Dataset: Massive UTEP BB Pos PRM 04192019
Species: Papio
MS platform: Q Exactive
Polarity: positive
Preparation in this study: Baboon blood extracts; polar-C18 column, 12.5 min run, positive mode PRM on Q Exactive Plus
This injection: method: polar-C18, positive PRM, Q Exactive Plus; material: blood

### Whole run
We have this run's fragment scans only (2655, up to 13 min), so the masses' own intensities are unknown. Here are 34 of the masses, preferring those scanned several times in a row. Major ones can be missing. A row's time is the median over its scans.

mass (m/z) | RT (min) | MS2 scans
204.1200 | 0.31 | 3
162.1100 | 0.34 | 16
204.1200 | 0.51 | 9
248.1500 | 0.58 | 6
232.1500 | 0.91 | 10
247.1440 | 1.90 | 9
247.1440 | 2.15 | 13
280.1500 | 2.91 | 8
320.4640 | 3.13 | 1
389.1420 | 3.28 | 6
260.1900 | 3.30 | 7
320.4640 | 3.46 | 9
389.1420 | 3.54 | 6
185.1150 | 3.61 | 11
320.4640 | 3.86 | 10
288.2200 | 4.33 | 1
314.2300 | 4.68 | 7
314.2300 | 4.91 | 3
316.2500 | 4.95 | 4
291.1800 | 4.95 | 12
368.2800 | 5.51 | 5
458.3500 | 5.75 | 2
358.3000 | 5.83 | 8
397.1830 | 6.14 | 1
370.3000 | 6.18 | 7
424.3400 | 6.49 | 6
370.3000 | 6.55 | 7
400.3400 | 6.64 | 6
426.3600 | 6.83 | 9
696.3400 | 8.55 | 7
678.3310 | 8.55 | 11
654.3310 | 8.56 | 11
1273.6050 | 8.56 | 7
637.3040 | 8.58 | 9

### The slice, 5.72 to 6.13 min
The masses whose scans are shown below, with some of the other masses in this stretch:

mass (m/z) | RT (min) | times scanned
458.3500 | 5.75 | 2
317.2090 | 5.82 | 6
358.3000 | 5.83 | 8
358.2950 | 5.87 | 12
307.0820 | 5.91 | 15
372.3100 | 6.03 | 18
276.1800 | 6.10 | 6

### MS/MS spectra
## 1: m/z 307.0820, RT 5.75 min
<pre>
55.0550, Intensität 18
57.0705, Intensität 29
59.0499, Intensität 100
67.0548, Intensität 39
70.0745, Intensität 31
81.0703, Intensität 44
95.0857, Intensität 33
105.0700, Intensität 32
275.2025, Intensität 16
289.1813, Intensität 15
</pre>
Tentative composition C15H15O7+. The call may need more than this one scan. (p = 0.58).
Fragment ions:
  105.0700 = C8H9+
  95.0857 = C7H11+
  81.0703 = C6H9+
  67.0548 = C5H7+
  59.0499 = C3H7O+
  57.0705 = C4H9+
  55.0550 = C4H7+

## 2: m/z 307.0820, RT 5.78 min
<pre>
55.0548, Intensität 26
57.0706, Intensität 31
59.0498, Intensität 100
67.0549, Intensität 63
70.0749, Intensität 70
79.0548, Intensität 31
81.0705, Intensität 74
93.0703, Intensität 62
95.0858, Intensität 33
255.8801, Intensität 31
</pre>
Tentative composition C16H11N4O3+. The call may need more than this one scan.

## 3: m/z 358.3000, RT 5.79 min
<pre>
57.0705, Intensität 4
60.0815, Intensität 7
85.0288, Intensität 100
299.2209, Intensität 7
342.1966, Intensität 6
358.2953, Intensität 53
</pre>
Fragments with one fitting formula: 85.0288 C4H5O2+, 60.0815 C3H10N+. Possible markers: 85.0288 (the acylcarnitine marker). No formula scored well. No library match.

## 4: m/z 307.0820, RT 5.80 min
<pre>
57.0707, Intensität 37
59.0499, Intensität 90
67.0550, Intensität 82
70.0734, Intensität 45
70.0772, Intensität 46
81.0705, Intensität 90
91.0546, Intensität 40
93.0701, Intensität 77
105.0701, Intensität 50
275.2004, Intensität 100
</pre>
Tentative composition C15H15O7+. The call may need more than this one scan. (p = 0.64).
Fragment ions:
  105.0701 = C8H9+
  93.0701 = C7H9+
  91.0546 = C7H7+
  81.0705 = C6H9+
  67.0550 = C5H7+
  59.0499 = C3H7O+
  57.0707 = C4H9+

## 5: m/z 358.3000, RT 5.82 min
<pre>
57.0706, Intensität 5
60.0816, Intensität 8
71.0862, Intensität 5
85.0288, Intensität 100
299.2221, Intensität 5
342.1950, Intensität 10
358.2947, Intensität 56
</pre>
Fragments with one fitting formula: 85.0288 C4H5O2+, 60.0816 C3H10N+, 57.0706 C4H9+. Possible markers: 85.0288 (the acylcarnitine marker). No formula scored well. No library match.

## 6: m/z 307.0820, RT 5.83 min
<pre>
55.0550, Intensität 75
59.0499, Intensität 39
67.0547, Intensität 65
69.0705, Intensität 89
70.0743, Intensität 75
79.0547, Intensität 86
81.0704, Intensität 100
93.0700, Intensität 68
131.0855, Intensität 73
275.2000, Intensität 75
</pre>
Fragments with one fitting formula: 93.0700 C7H9+, 81.0704 C6H9+, 79.0547 C6H7+, 69.0705 C5H9+, 67.0547 C5H7+, 59.0499 C3H7O+, 55.0550 C4H7+. Tentative formulas, best first: C15H15O7+ 0.39; C16H11N4O3+ 0.12. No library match.

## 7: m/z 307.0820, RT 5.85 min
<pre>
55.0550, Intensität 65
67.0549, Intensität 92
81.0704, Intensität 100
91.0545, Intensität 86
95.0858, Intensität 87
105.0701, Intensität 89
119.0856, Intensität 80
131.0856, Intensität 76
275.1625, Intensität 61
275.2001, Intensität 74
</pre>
Tentative composition C15H15O7+. The call may need more than this one scan. (p = 0.58).
Fragment ions:
  131.0856 = C10H11+ loss of C5H4O7
  119.0856 = C9H11+ loss of C6H4O7
  105.0701 = C8H9+
  95.0858 = C7H11+
  91.0545 = C7H7+
  81.0704 = C6H9+
  67.0549 = C5H7+
  55.0550 = C4H7+

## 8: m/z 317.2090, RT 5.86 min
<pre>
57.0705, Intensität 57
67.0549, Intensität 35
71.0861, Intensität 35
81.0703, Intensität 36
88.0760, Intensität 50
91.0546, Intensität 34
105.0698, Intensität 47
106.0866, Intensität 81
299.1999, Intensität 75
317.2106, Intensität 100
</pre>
Neutral losses: H2O to 299.1999. Fragments with one fitting formula: 106.0866 C4H12NO2+, 91.0546 C7H7+, 88.0760 C4H10NO+, 81.0703 C6H9+, 71.0861 C5H11+, 67.0549 C5H7+, 57.0705 C4H9+. Possible markers: 91.0546 (benzyl or tropylium). Tentative formulas, best first: C15H29N2O5+ 0.13. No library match.

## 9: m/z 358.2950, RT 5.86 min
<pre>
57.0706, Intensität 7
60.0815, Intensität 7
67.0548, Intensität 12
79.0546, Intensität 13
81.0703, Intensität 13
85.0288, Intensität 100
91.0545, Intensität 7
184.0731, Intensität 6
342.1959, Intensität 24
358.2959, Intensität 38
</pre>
Tentative composition C20H40NO4+. (p = 0.75). Likely class: Fatty Acyls.
Fragment ions:
  358.2959 = C20H40NO4+ precursor
  91.0545 = C7H7+
  85.0288 = C4H5O2+
  81.0703 = C6H9+
  79.0546 = C6H7+
  67.0548 = C5H7+
  60.0815 = C3H10N+
  57.0706 = C4H9+

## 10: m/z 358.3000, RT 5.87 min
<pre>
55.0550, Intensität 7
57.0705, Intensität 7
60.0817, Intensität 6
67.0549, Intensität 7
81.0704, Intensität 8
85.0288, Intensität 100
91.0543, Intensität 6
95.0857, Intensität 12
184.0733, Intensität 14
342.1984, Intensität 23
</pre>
Fragments with one fitting formula: 95.0857 C7H11+, 91.0543 C7H7+, 85.0288 C4H5O2+, 81.0704 C6H9+, 67.0549 C5H7+, 60.0817 C3H10N+, 57.0705 C4H9+, 55.0550 C4H7+. Possible markers: 85.0288 (the acylcarnitine marker). No formula scored well. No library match.

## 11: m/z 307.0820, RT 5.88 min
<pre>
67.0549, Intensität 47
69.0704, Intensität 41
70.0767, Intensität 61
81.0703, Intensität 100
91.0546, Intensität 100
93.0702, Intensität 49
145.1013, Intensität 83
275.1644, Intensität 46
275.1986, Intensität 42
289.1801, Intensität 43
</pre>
Tentative composition C15H15O7+. The call may need more than this one scan. (p = 0.58).
Fragment ions:
  145.1013 = C11H13+ loss of C4H2O7
  93.0702 = C7H9+
  91.0546 = C7H7+
  81.0703 = C6H9+
  69.0704 = C5H9+
  67.0549 = C5H7+

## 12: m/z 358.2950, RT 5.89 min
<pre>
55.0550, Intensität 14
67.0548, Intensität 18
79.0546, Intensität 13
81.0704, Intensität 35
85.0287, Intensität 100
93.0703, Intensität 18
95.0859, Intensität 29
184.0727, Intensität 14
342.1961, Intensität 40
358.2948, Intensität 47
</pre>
Ion formula C20H40NO4+; adduct and structure open. A better scan would help confirm this. (p = 0.92).
Fragment ions:
  358.2948 = C20H40NO4+ precursor
  95.0859 = C7H11+
  93.0703 = C7H9+
  85.0287 = C4H5O2+
  81.0704 = C6H9+
  79.0546 = C6H7+
  67.0548 = C5H7+
  55.0550 = C4H7+

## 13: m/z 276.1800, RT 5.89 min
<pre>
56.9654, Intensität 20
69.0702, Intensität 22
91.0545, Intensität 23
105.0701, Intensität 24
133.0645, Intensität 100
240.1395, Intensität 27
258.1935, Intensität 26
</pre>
Tentative composition C13H26NO5+. A better scan would help confirm this. (p = 0.80).
Fragment ions:
  133.0645 = C9H9O+
  105.0701 = C8H9+
  91.0545 = C7H7+
  69.0702 = C5H9+

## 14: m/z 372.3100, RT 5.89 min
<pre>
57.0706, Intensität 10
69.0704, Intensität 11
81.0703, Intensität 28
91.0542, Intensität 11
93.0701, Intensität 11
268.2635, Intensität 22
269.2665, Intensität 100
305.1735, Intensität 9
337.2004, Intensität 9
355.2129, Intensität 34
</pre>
Tentative composition C21H42NO4+. A better scan would help confirm this.

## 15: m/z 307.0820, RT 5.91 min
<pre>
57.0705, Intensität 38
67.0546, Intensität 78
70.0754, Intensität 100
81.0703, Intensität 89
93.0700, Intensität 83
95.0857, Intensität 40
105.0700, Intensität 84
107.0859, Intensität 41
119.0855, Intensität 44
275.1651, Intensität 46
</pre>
Tentative composition C15H15O7+. The call may need more than this one scan. (p = 0.64).
Fragment ions:
  119.0855 = C9H11+ loss of C6H4O7
  107.0859 = C8H11+ loss of C7H4O7
  105.0700 = C8H9+
  95.0857 = C7H11+
  93.0700 = C7H9+
  81.0703 = C6H9+
  67.0546 = C5H7+
  57.0705 = C4H9+

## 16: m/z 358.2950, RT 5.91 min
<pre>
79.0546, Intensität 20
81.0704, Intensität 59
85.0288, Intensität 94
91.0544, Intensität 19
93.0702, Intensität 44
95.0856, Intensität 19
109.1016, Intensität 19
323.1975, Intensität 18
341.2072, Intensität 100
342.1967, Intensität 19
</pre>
Tentative composition C20H40NO4+. (p = 0.70).
Fragment ions:
  109.1016 = C8H13+
  95.0856 = C7H11+
  93.0702 = C7H9+
  91.0544 = C7H7+
  85.0288 = C4H5O2+
  81.0704 = C6H9+
  79.0546 = C6H7+

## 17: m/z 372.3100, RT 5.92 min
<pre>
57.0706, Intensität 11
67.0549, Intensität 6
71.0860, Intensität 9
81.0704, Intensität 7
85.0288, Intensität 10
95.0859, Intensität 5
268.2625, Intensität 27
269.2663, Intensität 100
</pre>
Tentative composition C21H42NO4+. A better scan would help confirm this.

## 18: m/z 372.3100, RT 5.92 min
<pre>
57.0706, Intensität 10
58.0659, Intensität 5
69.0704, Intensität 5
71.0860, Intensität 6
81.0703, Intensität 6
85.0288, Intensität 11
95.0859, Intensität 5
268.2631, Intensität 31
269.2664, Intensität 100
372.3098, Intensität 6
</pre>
Tentative composition C21H42NO4+. A better scan would help confirm this.

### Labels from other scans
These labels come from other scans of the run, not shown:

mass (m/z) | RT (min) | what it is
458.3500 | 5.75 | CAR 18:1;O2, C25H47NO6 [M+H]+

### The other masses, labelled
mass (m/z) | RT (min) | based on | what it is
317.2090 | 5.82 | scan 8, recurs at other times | unlabelled (perhaps background, or a peak's tail)
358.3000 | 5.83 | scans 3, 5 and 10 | unlabelled
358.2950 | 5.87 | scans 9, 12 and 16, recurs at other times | tentatively C20H40NO4+ (perhaps background, or a peak's tail)
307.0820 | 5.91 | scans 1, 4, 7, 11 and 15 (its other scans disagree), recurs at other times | tentatively C15H15O7+ (perhaps background, or a peak's tail)
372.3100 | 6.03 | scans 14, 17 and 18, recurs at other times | tentatively C21H42NO4+ (perhaps background, or a peak's tail)
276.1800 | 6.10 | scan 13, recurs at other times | tentatively C13H26NO5+ (perhaps background, or a peak's tail)